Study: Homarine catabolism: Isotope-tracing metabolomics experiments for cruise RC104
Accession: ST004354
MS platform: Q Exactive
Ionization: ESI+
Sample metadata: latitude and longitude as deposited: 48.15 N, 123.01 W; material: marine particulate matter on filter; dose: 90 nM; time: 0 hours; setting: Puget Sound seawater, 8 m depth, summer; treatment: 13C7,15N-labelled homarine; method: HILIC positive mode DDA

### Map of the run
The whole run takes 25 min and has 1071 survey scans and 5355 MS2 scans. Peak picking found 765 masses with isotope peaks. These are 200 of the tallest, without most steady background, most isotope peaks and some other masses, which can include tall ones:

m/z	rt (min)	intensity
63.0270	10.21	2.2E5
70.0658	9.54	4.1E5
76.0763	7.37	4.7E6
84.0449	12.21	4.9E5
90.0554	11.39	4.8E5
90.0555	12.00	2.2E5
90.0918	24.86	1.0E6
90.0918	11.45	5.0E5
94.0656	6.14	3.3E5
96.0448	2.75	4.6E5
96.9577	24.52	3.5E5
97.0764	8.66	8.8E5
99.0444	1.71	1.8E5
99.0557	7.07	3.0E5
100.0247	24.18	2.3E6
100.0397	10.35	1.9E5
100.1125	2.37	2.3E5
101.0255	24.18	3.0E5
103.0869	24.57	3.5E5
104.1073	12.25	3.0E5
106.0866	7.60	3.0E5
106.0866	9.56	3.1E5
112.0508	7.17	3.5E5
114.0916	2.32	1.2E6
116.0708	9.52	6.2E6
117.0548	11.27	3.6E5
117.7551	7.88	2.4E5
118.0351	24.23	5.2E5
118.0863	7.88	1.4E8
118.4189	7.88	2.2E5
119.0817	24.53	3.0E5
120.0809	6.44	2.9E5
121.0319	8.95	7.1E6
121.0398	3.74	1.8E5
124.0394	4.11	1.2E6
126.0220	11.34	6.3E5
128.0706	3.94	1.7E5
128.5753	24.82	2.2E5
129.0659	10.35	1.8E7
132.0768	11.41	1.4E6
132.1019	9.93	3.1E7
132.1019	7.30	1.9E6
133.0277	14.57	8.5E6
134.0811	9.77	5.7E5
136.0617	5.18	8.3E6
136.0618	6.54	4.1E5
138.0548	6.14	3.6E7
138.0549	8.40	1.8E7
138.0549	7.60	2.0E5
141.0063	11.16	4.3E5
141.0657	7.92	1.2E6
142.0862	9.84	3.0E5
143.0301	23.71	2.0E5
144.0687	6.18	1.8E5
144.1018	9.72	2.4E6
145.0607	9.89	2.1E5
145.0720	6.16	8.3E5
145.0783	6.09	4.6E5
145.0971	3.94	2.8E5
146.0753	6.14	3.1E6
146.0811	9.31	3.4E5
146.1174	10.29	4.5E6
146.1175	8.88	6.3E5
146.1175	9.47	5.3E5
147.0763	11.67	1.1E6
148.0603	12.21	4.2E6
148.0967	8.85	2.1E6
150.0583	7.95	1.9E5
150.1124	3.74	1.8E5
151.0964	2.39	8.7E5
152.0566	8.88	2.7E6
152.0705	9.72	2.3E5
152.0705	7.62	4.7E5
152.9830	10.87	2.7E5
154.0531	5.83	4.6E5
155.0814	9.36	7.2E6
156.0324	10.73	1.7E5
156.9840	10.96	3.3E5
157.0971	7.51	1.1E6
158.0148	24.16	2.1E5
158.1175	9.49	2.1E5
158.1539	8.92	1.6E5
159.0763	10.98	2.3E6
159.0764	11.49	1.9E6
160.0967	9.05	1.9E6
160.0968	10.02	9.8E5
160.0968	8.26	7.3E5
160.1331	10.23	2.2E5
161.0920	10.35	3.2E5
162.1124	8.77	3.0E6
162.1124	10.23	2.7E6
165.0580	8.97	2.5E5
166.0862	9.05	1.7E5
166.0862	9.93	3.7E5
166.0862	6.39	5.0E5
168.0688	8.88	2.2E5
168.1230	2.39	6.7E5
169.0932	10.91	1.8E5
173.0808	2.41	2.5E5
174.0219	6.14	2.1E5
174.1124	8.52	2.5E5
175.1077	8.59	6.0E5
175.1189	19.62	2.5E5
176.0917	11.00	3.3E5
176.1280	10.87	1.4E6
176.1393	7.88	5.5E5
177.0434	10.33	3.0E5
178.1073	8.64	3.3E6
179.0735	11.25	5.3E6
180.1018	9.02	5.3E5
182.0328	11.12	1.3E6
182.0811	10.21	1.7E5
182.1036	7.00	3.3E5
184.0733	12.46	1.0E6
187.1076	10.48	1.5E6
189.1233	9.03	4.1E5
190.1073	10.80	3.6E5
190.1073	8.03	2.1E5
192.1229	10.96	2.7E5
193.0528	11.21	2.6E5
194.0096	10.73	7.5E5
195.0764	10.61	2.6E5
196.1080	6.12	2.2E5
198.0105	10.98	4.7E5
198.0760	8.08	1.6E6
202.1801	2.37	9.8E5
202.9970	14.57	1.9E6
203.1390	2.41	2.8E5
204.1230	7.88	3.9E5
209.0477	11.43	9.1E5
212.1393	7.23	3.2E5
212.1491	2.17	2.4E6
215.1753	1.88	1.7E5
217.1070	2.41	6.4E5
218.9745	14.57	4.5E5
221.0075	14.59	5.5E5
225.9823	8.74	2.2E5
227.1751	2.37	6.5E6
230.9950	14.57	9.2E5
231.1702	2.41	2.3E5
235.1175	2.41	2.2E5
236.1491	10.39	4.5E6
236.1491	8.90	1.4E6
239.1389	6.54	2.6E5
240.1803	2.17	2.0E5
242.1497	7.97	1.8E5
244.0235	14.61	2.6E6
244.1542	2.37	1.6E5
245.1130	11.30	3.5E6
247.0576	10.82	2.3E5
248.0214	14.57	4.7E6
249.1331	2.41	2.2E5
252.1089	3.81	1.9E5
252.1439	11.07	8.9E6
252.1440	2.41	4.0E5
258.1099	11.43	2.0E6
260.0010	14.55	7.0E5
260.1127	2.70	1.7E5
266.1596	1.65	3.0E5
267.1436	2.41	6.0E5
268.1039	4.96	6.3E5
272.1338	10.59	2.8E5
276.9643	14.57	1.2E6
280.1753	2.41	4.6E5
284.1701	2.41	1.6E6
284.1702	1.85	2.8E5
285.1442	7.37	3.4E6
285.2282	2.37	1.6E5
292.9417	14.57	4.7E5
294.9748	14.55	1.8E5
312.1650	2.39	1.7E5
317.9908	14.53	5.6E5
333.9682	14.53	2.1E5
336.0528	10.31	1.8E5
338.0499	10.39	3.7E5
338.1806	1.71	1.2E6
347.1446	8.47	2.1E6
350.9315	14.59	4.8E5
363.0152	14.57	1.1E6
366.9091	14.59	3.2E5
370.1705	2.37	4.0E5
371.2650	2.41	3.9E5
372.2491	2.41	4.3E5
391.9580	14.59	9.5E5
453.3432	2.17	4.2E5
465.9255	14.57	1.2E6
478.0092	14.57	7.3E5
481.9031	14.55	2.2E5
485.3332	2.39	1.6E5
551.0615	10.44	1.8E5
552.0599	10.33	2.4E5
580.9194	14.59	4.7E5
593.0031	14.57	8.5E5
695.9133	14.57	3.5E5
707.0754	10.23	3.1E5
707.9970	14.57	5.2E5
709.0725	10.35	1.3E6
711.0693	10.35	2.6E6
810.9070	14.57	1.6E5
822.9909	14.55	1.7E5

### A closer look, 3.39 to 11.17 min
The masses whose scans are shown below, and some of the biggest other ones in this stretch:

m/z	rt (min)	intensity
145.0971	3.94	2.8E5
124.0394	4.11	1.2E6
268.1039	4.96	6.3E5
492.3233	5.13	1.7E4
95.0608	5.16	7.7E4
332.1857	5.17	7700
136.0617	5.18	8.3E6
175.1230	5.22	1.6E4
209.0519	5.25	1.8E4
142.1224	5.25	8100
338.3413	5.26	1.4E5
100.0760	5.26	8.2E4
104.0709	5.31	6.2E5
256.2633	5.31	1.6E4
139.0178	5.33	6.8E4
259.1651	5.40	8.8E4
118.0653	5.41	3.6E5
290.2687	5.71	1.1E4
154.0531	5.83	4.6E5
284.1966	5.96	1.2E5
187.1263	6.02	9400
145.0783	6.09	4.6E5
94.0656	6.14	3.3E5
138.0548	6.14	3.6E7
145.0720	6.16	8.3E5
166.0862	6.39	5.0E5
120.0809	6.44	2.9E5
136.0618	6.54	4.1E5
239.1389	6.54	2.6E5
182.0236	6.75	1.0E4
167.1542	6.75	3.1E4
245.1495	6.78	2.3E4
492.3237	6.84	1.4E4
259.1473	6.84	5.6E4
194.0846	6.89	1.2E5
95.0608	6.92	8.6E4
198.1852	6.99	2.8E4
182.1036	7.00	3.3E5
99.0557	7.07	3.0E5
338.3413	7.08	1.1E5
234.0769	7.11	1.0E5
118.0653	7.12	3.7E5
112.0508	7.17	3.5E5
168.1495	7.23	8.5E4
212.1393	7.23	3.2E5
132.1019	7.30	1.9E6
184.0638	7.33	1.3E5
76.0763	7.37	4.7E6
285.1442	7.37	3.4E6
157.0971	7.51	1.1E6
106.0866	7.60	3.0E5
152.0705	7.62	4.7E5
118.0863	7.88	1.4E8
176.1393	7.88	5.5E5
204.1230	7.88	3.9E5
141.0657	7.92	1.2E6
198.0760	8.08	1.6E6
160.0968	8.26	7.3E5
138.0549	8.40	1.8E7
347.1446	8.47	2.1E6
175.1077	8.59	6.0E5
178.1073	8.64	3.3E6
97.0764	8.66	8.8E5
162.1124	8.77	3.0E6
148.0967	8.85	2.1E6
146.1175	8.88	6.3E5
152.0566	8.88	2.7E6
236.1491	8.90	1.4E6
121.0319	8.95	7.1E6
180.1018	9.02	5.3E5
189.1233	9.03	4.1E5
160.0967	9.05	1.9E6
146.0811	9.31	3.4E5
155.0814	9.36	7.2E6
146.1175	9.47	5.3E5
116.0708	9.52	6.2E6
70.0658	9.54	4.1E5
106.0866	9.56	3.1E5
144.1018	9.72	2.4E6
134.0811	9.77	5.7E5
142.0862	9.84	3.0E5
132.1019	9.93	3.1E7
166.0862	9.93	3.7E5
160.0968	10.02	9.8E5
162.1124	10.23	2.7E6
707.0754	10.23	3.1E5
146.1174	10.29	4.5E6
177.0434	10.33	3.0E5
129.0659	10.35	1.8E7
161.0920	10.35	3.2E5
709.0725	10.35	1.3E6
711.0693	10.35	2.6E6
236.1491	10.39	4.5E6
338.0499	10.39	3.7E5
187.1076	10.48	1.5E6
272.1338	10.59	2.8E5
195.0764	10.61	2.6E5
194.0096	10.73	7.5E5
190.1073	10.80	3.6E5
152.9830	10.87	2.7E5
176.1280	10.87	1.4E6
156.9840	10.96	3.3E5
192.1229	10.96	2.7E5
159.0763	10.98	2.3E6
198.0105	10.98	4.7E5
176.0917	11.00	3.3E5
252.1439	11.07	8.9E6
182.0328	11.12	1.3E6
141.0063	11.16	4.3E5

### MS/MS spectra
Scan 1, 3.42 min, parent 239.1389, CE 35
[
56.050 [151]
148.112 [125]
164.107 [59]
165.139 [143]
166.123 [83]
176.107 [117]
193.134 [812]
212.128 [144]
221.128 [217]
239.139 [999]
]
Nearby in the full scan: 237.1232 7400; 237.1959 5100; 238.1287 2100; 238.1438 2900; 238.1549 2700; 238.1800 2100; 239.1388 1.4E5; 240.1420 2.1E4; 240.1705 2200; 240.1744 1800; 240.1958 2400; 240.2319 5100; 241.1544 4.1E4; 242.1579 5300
The ion is C12H19N2O3+. Confidence 0.98.
Peaks:
- 239.139 precursor
- 221.128 C12H17N2O2+ (H2O lost)
- 212.128 C11H18NO3+ (HCN lost)
- 193.134 C11H17N2O+ (CH2O2 lost)
- 176.107 C11H14NO+ (CH5NO2 lost)
- 166.123 C10H16NO+ (C2H3NO2 lost)
- 165.139 C10H17N2+ (C2H2O3 lost)
- 164.107 C10H14NO+ (C2H5NO2 lost)
- 148.112 C10H14N+ (C2H5NO3 lost)
- 56.050 C3H6N+

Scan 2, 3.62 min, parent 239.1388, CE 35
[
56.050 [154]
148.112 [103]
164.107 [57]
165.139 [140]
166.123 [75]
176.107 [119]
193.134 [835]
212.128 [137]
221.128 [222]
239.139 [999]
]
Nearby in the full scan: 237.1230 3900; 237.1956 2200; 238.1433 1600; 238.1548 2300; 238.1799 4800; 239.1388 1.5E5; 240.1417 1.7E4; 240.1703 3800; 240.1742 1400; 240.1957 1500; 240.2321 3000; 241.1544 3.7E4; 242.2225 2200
The ion is C12H19N2O3+. Confidence 0.98. Likely class: Carboxylic acids and derivatives.
Peaks:
- 239.139 precursor
- 221.128 C12H17N2O2+ (H2O lost)
- 212.128 C11H18NO3+ (HCN lost)
- 193.134 C11H17N2O+ (CH2O2 lost)
- 176.107 C11H14NO+ (CH5NO2 lost)
- 166.123 C10H16NO+ (C2H3NO2 lost)
- 165.139 C10H17N2+ (C2H2O3 lost)
- 164.107 C10H14NO+ (C2H5NO2 lost)
- 148.112 C10H14N+ (C2H5NO3 lost)
- 56.050 C3H6N+

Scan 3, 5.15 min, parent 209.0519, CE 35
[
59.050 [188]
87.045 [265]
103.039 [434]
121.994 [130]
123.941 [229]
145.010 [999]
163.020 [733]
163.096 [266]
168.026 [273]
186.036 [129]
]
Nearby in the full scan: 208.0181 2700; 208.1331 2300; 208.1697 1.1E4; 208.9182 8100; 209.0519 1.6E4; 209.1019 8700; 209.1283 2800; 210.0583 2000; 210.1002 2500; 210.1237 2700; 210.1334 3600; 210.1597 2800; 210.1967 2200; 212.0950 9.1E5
Small ions: 103.039 C4H7O3+, 87.045 C4H7O2+. The spectrum may be mixed.

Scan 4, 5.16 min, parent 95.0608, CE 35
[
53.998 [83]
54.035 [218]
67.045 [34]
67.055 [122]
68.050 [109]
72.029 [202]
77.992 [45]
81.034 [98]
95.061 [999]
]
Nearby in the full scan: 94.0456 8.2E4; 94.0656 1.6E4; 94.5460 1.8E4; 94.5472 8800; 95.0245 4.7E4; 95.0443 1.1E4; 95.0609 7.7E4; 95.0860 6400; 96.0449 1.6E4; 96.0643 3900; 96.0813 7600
Losses from the precursor: HCN to 68.050.

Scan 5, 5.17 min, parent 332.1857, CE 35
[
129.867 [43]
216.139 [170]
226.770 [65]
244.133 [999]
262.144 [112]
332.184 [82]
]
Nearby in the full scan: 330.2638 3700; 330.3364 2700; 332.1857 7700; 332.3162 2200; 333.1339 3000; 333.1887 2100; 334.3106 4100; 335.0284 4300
The ion is C19H26NO4+. Confidence 0.93.
Candidates for C19H25NO4 [M+H]+, with the chance of each:
- CCOC(=O)C=CC1(C)Cc2c(C)c(NC(C)=O)c(C)c(C)c2O1 14%
- other 86%
Peaks:
- 332.184 precursor
- 262.144 C15H20NO3+ (C4H6O lost)
- 244.133 C15H18NO2+ (C4H8O2 lost)
- 216.139 C14H18NO+

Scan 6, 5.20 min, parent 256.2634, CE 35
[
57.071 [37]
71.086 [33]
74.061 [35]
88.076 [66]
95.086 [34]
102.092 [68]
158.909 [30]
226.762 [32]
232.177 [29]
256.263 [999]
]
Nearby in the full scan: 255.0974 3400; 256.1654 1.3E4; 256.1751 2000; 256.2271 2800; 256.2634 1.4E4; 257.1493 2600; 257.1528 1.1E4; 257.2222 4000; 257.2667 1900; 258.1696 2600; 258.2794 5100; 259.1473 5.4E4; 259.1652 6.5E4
[M+H]+ of C16H33NO; a weak lead is Palmitamide, CCCCCCCCCCCCCCCC(N)=O or something close to it. Confidence 0.52. The spectrum may be mixed.
Peaks:
- 256.263 precursor
- 102.092 C5H12NO+
- 95.086 C7H11+
- 88.076 C4H10NO+
- 74.061 C3H8NO+
- 71.086 C5H11+
- 57.071 C4H9+

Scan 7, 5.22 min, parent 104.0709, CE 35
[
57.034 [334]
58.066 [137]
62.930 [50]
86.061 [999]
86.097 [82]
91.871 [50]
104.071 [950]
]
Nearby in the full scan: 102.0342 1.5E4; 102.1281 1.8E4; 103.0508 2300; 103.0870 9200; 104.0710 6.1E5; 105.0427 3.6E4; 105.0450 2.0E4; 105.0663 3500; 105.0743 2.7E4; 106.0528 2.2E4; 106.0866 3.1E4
Likely 3-aminoisobutanoic acid, CC(CN)C(=O)O (C4H9NO2, [M+H]+). Confidence 0.80.
Candidates for C4H9NO2 [M+H]+, with the chance of each:
- 3-aminoisobutanoic acid, CC(CN)C(=O)O 80%
- other 20%
Peaks:
- 104.071 precursor
- 86.061 C4H8NO+ (H2O lost)
- 58.066 C3H8N+ (CH2O2 lost)
- 57.034 C3H5O+ (CH5NO lost)

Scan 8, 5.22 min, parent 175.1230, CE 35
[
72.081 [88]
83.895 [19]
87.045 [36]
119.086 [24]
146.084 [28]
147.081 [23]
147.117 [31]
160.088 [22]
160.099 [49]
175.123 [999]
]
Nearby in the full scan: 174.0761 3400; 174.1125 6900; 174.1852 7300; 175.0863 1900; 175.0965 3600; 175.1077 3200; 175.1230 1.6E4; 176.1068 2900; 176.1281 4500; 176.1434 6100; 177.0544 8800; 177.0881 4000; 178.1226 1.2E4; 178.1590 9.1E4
Ion formula probably C11H15N2+. Confidence 0.84.
Candidates for C11H14N2 [M+H]+, with the chance of each:
- 5,6-dimethyl-4,6-dihydro-1H-cyclohepta[b]pyrazine, CC1=C2NC=CNC2=CC=CC1C 5%
- 2,5-diethyl-3aH-pyrrolo[3,2-b]pyridine, CCC1=CC2N=C(CC)C=CC2=N1 4%
- 3-ethyl-1-methylindol-7-amine, CCc1cn(C)c2c(N)cccc12 3%
- other 88%
Peaks:
- 175.123 precursor
- 160.099 C10H12N2+•
- 146.084 C9H10N2+•
- 119.086 C9H11+ (C2H4N2 lost)
- 72.081 C4H10N+

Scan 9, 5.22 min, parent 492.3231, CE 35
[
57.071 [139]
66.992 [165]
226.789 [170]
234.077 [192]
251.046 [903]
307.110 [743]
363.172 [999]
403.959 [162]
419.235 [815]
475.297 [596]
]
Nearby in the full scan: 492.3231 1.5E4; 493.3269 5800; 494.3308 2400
Likely formula C28H43O4P ([M+NH4]+, ion C28H47NO4P+).

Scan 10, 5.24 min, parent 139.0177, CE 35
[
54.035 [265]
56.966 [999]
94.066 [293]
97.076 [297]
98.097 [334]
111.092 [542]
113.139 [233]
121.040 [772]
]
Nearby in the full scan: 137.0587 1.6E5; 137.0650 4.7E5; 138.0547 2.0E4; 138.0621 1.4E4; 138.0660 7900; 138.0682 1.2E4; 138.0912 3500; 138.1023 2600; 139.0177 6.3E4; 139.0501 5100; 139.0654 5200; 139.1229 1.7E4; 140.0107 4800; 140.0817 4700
Unknown.

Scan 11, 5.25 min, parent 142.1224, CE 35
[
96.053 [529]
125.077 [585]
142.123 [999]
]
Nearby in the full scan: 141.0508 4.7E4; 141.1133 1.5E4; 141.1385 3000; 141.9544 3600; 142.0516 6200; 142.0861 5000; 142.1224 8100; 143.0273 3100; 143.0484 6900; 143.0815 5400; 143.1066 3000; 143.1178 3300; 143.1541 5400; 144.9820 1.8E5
The ion is C8H16NO+. This scan alone may not settle the call. The spectrum may be mixed.

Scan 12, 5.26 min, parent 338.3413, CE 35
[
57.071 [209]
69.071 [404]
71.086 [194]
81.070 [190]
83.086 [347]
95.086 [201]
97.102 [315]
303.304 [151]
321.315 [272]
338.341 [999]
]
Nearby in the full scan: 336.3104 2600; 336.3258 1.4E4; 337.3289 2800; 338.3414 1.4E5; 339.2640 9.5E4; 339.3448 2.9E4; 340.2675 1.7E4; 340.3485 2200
Likely formula C22H43NO ([M+H]+, ion C22H44NO+). Confidence 0.94. Likely class: Fatty Acyls.
Peaks:
- 338.341 precursor
- 97.102 C7H13+
- 95.086 C7H11+
- 83.086 C6H11+
- 81.070 C6H9+
- 71.086 C5H11+
- 69.071 C5H9+
- 57.071 C4H9+

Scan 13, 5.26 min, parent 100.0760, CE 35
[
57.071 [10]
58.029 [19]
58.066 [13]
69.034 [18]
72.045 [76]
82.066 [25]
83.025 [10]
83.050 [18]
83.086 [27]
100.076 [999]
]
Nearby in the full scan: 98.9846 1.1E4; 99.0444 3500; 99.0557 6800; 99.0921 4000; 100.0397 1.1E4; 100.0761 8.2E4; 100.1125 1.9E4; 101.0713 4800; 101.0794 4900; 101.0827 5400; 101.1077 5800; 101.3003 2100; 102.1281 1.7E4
Likely formula C5H9NO ([M+H]+, ion C5H10NO+). Confidence 0.88.
Candidates for C5H9NO [M+H]+, with the chance of each:
- Butyl isocyanate, CCCCN=C=O 17%
- 4-ethylazetidin-2-one, CCC1CC(=O)N1 7%
- other 76%
Peaks:
- 100.076 precursor
- 83.050 C5H7O+ (NH3 lost)
- 82.066 C5H8N+ (H2O lost)
- 72.045 C3H6NO+ (C2H4 lost)
- 69.034 C4H5O+ (CH5N lost)
- 58.066 C3H8N+ (C2H2O lost)
- 58.029 C2H4NO+ (C3H6 lost)
- 57.071 C4H9+ (HNCO lost)

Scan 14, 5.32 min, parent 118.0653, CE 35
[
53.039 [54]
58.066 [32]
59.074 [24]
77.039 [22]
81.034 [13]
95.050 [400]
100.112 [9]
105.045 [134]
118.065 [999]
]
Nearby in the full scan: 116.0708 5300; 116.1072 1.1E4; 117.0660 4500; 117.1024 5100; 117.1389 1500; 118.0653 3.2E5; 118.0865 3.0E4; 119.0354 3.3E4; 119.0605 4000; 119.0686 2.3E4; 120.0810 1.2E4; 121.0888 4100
Ion formula probably C8H8N+.

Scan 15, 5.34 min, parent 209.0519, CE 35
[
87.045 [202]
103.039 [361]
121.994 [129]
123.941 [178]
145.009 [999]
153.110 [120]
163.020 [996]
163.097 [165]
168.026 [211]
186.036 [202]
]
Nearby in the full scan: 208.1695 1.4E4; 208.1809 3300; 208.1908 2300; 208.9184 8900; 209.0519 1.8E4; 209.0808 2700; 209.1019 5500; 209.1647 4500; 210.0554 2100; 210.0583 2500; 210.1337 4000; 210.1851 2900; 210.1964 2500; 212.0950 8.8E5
Small ions: 103.039 C4H7O3+, 87.045 C4H7O2+. The spectrum may be mixed.

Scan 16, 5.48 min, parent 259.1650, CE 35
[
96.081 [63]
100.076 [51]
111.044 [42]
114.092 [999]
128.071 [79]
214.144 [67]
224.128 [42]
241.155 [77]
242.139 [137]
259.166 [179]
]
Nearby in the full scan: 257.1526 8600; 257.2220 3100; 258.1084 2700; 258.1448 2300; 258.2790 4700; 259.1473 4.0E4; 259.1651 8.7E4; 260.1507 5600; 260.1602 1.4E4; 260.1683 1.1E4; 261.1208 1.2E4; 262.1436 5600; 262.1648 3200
Likely formula C12H22N2O4 ([M+H]+, ion C12H23N2O4+). Confidence 0.97. Likely class: Fatty Acyls.
Candidates for C12H22N2O4 [M+H]+, with the chance of each:
- NC(=O)CCCCCNC(=O)CCCCC(=O)O (in silico) 15%
- other 85%
Peaks:
- 259.166 precursor
- 242.139 C12H20NO4+ (NH3 lost)
- 241.155 C12H21N2O3+ (H2O lost)
- 224.128 C12H18NO3+ (H2O + NH3 lost)
- 214.144 C11H20NO3+ (CH3NO lost)
- 128.071 C6H10NO2+
- 114.092 C6H12NO+
- 111.044 C6H7O2+
- 100.076 C5H10NO+
- 96.081 C6H10N+

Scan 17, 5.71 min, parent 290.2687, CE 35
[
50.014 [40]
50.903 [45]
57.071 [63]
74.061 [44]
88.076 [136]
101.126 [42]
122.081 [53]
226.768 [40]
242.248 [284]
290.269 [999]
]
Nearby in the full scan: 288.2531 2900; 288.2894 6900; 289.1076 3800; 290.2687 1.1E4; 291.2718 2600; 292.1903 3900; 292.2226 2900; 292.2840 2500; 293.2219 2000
The ion is C16H36NO3+. Confidence 0.96.
Candidates for C16H36NO3 [M]+, with the chance of each:
- dodecyl-hydroxy-bis(2-hydroxyethyl)azanium, CCCCCCCCCCCC[N+](O)(CCO)CCO 15%
- CCCCCCCCCCCC[N+](CO)(CO)CCO (in silico) 4%
- other 81%
Peaks:
- 290.269 precursor
- 242.248 C15H32NO+ (CH4O2 lost)
- 122.081 C4H12NO3+
- 88.076 C4H10NO+
- 74.061 C3H8NO+
- 57.071 C4H9+

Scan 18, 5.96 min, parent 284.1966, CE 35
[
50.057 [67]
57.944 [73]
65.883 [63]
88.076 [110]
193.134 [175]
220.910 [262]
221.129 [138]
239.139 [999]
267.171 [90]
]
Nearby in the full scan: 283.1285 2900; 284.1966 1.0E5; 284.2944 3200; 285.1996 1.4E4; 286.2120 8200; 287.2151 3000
Ion formula probably C14H26N3O3+. Confidence 0.86.
Peaks:
- 267.171 C14H23N2O3+ (NH3 lost)
- 239.139 C12H19N2O3+ (C2H7N lost)
- 221.129 C12H17N2O2+
- 193.134 C11H17N2O+ (C3H9NO2 lost)
- 88.076 C4H10NO+

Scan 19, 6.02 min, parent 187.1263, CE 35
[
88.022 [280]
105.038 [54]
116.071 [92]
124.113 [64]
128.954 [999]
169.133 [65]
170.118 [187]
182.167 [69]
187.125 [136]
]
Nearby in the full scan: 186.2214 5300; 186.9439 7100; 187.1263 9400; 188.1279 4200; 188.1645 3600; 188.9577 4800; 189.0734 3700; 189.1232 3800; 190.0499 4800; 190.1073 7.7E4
Small ions: 124.113 C8H14N+.

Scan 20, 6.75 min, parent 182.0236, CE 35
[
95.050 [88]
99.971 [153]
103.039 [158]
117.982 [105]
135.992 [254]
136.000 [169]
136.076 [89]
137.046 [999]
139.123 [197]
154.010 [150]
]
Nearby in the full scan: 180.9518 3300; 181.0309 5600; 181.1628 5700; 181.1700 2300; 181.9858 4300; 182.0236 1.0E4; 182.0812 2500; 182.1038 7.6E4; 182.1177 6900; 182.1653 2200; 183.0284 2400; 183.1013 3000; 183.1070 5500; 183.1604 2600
Small ions: 103.039 C4H7O3+. The spectrum may be mixed.

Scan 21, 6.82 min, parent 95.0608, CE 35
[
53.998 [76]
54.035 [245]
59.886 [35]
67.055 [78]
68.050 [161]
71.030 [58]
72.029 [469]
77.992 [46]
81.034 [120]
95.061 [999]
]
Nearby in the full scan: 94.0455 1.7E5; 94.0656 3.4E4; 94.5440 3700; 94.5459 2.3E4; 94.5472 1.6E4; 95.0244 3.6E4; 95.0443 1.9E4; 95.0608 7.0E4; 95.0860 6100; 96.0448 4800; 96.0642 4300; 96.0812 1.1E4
Losses from the precursor: HCN to 68.050. Small ions: 68.050 C4H6N+, 67.055 C5H7+.

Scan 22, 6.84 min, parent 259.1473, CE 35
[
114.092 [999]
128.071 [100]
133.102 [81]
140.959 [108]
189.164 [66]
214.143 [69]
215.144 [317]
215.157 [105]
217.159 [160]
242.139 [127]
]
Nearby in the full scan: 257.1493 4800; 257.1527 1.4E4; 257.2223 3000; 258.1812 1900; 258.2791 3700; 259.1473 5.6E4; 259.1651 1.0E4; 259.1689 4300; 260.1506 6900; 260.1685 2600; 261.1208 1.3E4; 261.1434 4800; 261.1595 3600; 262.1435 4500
Small ions: 133.102 C10H13+, 128.071 C6H10NO2+, 114.092 C6H12NO+.

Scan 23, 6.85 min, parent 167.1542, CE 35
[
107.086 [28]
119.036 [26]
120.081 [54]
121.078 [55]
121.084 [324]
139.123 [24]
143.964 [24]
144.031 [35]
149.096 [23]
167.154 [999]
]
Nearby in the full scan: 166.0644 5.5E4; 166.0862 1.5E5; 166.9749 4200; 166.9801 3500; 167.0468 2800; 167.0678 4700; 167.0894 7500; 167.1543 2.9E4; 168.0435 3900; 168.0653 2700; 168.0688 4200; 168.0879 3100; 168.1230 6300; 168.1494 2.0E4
Ion formula probably C10H19N2+.

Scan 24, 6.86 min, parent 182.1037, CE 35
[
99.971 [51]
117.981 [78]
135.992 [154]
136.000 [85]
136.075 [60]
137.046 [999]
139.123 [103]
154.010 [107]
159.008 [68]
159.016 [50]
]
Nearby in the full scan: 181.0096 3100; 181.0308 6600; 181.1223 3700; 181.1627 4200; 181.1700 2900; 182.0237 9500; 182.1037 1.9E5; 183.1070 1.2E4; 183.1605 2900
Likely formula C7H11N5O ([M+H]+, ion C7H12N5O+). This scan alone may not settle the call. Confidence 0.77.
Peaks:
- 137.046 C5H5N4O+ (C2H7N lost)

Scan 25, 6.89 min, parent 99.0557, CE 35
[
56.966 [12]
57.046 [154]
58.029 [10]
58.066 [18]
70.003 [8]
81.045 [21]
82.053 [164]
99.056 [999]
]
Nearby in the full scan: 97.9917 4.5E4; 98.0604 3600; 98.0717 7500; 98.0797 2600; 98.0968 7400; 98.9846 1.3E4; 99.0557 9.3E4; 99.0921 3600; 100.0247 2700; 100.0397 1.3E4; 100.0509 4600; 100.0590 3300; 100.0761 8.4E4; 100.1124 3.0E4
Ion formula probably C4H7N2O+. Confidence 0.78.
Peaks:
- 99.056 precursor
- 81.045 C4H5N2+ (H2O lost)
- 58.029 C2H4NO+ (C2H3N lost)
- 57.046 C2H5N2+ (C2H2O lost)

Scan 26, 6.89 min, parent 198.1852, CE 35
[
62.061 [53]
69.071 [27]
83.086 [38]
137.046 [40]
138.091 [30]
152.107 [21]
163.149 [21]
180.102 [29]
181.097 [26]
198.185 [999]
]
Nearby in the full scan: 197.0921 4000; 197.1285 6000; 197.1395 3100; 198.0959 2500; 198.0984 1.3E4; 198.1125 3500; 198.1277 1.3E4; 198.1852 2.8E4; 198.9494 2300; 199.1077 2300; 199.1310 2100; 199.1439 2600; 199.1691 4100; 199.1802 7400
The ion is C12H24NO+. The spectrum may be mixed.

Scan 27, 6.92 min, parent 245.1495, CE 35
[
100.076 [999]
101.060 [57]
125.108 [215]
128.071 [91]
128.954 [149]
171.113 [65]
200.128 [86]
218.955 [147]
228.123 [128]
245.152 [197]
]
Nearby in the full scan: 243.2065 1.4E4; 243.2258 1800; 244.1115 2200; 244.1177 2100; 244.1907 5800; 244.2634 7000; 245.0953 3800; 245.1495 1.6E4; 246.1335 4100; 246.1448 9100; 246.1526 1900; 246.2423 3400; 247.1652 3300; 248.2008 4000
Likely formula C11H20N2O4 ([M+H]+, ion C11H21N2O4+). Confidence 0.70.
Peaks:
- 245.152 precursor
- 228.123 C11H18NO4+ (NH3 lost)
- 200.128 C10H18NO3+ (CH3NO lost)
- 171.113 C8H15N2O2+ (C3H6O2 lost)
- 128.071 C6H10NO2+
- 125.108 C7H13N2+
- 101.060 C5H9O2+
- 100.076 C5H10NO+

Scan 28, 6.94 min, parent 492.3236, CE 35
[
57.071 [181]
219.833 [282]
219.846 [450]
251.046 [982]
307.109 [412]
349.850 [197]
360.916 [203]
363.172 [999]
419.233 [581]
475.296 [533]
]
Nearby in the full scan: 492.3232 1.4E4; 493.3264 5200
Ion formula probably C28H47NO4P+. This scan alone may not settle the call.

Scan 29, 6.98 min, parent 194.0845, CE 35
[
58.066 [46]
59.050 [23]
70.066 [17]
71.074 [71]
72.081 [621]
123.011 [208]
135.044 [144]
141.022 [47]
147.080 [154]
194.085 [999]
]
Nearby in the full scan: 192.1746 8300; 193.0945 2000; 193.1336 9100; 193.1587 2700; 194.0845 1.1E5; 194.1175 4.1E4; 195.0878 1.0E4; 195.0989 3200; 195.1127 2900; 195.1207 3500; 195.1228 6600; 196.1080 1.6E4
Ion formula probably C7H16NO3S+. Confidence 0.77.
Peaks:
- 194.085 precursor
- 123.011 C3H7O3S+ (C4H9N lost)
- 72.081 C4H10N+
- 58.066 C3H8N+

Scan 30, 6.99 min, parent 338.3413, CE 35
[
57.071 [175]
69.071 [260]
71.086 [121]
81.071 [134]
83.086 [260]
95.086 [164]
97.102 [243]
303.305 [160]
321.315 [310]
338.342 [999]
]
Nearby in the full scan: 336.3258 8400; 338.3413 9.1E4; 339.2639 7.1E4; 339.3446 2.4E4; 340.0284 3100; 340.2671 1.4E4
Likely formula C22H43NO ([M+H]+, ion C22H44NO+). Confidence 0.94. Likely class: Fatty Acyls.
Peaks:
- 338.342 precursor
- 321.315 C22H41O+ (NH3 lost)
- 97.102 C7H13+
- 95.086 C7H11+
- 83.086 C6H11+
- 81.071 C6H9+
- 71.086 C5H11+
- 69.071 C5H9+
- 57.071 C4H9+

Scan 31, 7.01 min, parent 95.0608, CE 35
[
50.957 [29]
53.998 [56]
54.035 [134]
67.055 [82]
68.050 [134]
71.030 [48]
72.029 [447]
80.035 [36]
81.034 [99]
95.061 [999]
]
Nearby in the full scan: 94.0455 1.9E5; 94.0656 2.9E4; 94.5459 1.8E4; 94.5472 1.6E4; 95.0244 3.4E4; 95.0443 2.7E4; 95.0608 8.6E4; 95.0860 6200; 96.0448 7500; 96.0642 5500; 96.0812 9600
Losses from the precursor: HCN to 68.050.

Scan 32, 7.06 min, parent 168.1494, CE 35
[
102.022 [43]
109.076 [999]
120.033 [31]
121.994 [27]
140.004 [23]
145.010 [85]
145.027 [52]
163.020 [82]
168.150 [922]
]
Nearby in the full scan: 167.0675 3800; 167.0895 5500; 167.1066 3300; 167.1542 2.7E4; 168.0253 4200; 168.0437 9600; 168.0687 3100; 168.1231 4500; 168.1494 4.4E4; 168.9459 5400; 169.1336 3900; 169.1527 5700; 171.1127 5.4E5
Likely formula C9H17N3 ([M+H]+, ion C9H18N3+). Confidence 0.76.
Candidates for C9H17N3 [M+H]+, with the chance of each:
- N-[2-(1H-imidazol-5-yl)ethyl]-N-methylpropan-2-amine, CC(C)N(C)CCc1cnc[nH]1 7%
- N-[2-(1H-imidazol-5-yl)ethyl]-N-methylpropan-1-amine, CCCN(C)CCc1cnc[nH]1 6%
- other 87%
Peaks:
- 168.150 precursor
- 109.076 C6H9N2+ (C3H9N lost)

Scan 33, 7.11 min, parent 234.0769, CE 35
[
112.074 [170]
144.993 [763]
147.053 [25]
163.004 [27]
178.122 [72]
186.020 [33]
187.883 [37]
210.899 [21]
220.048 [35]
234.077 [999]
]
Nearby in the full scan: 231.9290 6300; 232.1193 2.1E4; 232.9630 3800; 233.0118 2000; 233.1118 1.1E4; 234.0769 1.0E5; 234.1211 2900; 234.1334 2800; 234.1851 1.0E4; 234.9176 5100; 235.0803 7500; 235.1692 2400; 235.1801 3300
[M+Na]+ of C7H17NO4S; best candidate, uncertain: C[N+](C)(CCO)CCCS(=O)(=O)[O-]. Confidence 0.54. Likely class: Organic sulfonic acids and derivatives.
Candidates for C7H17NO4S [M+Na]+, with the chance of each:
- C[N+](C)(CCO)CCCS(=O)(=O)[O-] 54%
- other 46%
Peaks:
- 234.077 precursor
- 144.993 C3H6NaO3S+ (C4H11NO lost)
- 112.074 C4H11NNaO+

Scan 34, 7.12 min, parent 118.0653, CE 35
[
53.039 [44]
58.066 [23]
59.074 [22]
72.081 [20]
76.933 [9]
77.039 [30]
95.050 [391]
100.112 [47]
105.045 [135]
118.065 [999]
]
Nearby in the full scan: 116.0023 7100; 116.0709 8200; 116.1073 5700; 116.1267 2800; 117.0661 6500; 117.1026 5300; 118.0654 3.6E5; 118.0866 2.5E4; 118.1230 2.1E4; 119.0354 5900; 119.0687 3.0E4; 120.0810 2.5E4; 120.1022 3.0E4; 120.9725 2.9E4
Ion formula probably C8H8N+.

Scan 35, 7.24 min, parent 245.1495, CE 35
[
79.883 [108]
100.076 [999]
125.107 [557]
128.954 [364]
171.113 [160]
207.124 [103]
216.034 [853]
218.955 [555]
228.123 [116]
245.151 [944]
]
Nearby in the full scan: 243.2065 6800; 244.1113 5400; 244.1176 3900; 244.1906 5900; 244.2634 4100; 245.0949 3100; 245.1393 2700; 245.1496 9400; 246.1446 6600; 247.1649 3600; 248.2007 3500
Ion formula probably C11H21N2O4+.

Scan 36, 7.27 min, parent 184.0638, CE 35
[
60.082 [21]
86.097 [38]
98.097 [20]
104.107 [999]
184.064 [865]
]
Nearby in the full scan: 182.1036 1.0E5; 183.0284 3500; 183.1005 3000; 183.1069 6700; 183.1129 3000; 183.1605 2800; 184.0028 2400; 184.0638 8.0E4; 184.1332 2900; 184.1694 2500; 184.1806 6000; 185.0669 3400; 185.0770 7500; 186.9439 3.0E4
The ion is C5H14NO4S+. Confidence 1.00. Likely class: Organic sulfuric acids and derivatives.
Peaks:
- 184.064 precursor
- 104.107 C5H14NO+ (SO3 lost)

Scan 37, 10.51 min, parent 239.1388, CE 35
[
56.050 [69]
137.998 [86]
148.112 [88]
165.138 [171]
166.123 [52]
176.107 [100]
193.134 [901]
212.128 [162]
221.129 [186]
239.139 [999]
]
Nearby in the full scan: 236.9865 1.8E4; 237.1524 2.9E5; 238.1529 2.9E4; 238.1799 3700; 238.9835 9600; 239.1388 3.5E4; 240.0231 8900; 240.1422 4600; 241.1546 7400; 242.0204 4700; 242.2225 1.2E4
The ion is C12H19N2O3+. Confidence 0.98.
Candidates for C12H18N2O3 [M+H]+, with the chance of each:
- O=C(O)C1C2CNCC(C2)C2CCCC(=O)N21 4%
- 2-amino-6-(2-formyl-5-methylpyrrol-1-yl)hexanoic acid, Cc1ccc(C=O)n1CCCCC(N)C(=O)O (in silico) 4%
- O=C(O)C1CC2(CN1)CC1(CCCC1)NC2=O 3%
- other 89%
Peaks:
- 239.139 precursor
- 221.129 C12H17N2O2+ (H2O lost)
- 212.128 C11H18NO3+ (HCN lost)
- 193.134 C11H17N2O+ (CH2O2 lost)
- 176.107 C11H14NO+ (CH5NO2 lost)
- 166.123 C10H16NO+ (C2H3NO2 lost)
- 165.138 C10H17N2+ (C2H2O3 lost)
- 148.112 C10H14N+ (C2H5NO3 lost)
- 56.050 C3H6N+

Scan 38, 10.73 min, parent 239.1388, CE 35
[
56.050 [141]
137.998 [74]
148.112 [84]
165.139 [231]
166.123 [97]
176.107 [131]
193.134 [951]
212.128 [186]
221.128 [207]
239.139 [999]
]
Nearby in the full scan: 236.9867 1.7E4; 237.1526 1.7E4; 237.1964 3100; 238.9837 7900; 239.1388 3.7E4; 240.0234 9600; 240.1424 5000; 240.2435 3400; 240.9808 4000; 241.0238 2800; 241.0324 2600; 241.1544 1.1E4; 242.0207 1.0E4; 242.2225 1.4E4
The ion is C12H19N2O3+. Confidence 0.97.
Peaks:
- 239.139 precursor
- 221.128 C12H17N2O2+ (H2O lost)
- 212.128 C11H18NO3+ (HCN lost)
- 193.134 C11H17N2O+ (CH2O2 lost)
- 176.107 C11H14NO+ (CH5NO2 lost)
- 166.123 C10H16NO+ (C2H3NO2 lost)
- 165.139 C10H17N2+ (C2H2O3 lost)
- 148.112 C10H14N+ (C2H5NO3 lost)
- 56.050 C3H6N+

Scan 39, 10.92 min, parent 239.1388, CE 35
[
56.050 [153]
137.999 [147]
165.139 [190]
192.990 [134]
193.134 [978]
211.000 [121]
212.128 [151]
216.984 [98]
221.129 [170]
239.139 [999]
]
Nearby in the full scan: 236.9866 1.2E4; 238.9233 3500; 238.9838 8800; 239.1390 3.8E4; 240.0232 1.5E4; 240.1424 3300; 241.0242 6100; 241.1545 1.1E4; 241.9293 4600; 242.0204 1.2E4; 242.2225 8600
The ion is C12H19N2O3+. Confidence 0.98.
Candidates for C12H18N2O3 [M+H]+, with the chance of each:
- O=C(O)C1C2CNCC(C2)C2CCCC(=O)N21 4%
- 2-amino-6-(2-formyl-5-methylpyrrol-1-yl)hexanoic acid, Cc1ccc(C=O)n1CCCCC(N)C(=O)O (in silico) 4%
- O=C(O)C1CC2(CN1)CC1(CCCC1)NC2=O 3%
- other 89%
Peaks:
- 239.139 precursor
- 221.129 C12H17N2O2+ (H2O lost)
- 212.128 C11H18NO3+ (HCN lost)
- 193.134 C11H17N2O+ (CH2O2 lost)
- 165.139 C10H17N2+ (C2H2O3 lost)
- 56.050 C3H6N+

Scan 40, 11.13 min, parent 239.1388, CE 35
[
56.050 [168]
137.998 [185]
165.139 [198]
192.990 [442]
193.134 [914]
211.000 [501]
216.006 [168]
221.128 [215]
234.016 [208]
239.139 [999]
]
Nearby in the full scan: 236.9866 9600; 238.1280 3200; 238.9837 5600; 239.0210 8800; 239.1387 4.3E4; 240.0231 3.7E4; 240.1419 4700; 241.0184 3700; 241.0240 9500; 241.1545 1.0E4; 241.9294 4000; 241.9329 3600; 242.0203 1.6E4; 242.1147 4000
Ion formula probably C12H19N2O3+. Confidence 0.71.
Peaks:
- 239.139 precursor
- 221.128 C12H17N2O2+ (H2O lost)
- 193.134 C11H17N2O+ (CH2O2 lost)
- 165.139 C10H17N2+ (C2H2O3 lost)
- 56.050 C3H6N+

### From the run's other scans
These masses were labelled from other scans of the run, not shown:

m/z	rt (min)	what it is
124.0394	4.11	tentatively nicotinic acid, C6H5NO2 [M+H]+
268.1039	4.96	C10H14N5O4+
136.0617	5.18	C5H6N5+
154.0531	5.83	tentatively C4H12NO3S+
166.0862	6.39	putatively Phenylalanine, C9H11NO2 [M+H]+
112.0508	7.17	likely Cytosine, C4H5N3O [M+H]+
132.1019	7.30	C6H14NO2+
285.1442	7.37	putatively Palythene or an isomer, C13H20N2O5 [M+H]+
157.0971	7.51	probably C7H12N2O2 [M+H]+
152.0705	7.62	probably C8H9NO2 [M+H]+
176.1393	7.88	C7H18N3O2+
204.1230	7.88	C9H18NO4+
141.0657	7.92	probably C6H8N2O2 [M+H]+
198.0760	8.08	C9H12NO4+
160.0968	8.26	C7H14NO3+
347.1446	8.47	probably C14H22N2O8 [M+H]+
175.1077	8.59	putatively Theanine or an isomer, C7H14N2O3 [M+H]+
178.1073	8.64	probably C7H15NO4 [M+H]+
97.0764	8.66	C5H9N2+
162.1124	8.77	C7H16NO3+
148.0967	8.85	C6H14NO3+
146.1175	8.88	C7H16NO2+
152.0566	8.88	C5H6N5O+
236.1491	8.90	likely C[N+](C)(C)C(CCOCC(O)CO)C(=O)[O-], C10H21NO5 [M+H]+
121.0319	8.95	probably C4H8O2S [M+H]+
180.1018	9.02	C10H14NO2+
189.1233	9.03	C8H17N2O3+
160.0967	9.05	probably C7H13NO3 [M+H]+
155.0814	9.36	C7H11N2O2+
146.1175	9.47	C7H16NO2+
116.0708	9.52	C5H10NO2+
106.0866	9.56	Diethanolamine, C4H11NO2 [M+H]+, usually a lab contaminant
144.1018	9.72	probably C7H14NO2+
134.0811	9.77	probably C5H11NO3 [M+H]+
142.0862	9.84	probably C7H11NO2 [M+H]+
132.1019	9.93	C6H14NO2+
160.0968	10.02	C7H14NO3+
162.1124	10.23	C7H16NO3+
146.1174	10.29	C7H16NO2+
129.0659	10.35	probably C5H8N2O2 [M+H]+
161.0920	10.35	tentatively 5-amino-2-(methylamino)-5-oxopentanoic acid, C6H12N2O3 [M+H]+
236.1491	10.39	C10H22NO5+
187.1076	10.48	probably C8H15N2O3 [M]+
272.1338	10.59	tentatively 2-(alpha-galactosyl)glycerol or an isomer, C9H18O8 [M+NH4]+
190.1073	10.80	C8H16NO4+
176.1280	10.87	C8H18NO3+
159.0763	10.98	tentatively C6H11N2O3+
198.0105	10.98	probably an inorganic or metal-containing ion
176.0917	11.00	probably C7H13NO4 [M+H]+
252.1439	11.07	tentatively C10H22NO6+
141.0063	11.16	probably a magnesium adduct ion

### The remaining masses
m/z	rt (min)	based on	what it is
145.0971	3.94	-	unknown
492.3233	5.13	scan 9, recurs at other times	probably C28H43O4P [M+NH4]+ (perhaps background, or a peak's tail)
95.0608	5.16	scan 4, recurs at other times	unknown (perhaps background, or a peak's tail)
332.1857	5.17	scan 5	C19H26NO4+
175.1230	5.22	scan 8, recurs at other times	tentatively C11H15N2+ (perhaps background, or a peak's tail)
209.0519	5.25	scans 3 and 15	unknown
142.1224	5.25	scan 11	probably C8H16NO+ (the spectrum may be mixed)
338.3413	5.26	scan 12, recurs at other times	probably C22H43NO [M+H]+ (perhaps background, or a peak's tail)
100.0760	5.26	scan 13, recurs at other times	probably C5H9NO [M+H]+ (perhaps background, or a peak's tail)
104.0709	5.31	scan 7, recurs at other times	likely 3-aminoisobutanoic acid, C4H9NO2 [M+H]+ (perhaps background, or a peak's tail)
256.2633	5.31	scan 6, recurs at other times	tentatively Palmitamide or an isomer, C16H33NO [M+H]+ (the spectrum may be mixed), usually a lab contaminant (perhaps background, or a peak's tail)
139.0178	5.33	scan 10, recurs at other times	unknown (perhaps background, or a peak's tail)
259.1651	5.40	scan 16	probably C12H22N2O4 [M+H]+
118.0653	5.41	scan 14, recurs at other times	tentatively C8H8N+ (perhaps background, or a peak's tail)
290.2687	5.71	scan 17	C16H36NO3+
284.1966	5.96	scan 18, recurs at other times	tentatively C14H26N3O3+ (perhaps background, or a peak's tail)
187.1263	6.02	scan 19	unknown
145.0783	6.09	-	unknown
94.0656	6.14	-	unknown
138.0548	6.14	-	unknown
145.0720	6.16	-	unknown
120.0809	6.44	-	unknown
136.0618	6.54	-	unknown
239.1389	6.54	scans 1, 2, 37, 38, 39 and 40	C12H19N2O3+
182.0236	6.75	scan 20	unknown
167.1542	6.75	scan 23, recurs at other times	tentatively C10H19N2+ (perhaps background, or a peak's tail)
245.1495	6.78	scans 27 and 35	probably C11H20N2O4 [M+H]+
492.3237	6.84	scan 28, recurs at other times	tentatively C28H47NO4P+ (perhaps background, or a peak's tail)
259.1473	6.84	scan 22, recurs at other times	unknown (perhaps background, or a peak's tail)
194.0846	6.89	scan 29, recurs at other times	tentatively C7H16NO3S+ (perhaps background, or a peak's tail)
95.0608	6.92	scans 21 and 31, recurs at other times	unknown (perhaps background, or a peak's tail)
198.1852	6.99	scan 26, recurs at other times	probably C12H24NO+ (the spectrum may be mixed) (perhaps background, or a peak's tail)
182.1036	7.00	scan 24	probably C7H11N5O [M+H]+
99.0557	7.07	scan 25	tentatively C4H7N2O+
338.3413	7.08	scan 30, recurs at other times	probably C22H43NO [M+H]+ (perhaps background, or a peak's tail)
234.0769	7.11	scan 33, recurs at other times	tentatively C[N+](C)(CCO)CCCS(=O)(=O)[O-], C7H17NO4S [M+Na]+, usually a lab contaminant (perhaps background, or a peak's tail)
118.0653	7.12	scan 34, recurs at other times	tentatively C8H8N+ (perhaps background, or a peak's tail)
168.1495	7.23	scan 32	probably C9H17N3 [M+H]+
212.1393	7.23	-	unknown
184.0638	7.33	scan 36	C5H14NO4S+
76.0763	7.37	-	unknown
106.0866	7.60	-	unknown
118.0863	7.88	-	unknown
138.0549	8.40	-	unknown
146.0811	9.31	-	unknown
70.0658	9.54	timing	probably [M+H-2H2O]+ of the molecule that gives 106.0866 (Diethanolamine), usually a lab contaminant
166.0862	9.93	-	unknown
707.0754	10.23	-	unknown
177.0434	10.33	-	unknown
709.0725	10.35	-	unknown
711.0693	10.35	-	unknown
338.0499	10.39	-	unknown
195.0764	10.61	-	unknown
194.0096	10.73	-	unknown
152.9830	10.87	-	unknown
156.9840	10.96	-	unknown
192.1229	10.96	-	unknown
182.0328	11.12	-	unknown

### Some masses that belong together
- At 9.56 min, 2 masses probably come from one molecule, Diethanolamine (C4H11NO2), usually a lab contaminant: 106.0866 [M+H]+ and 70.0658 [M+H-2H2O]+.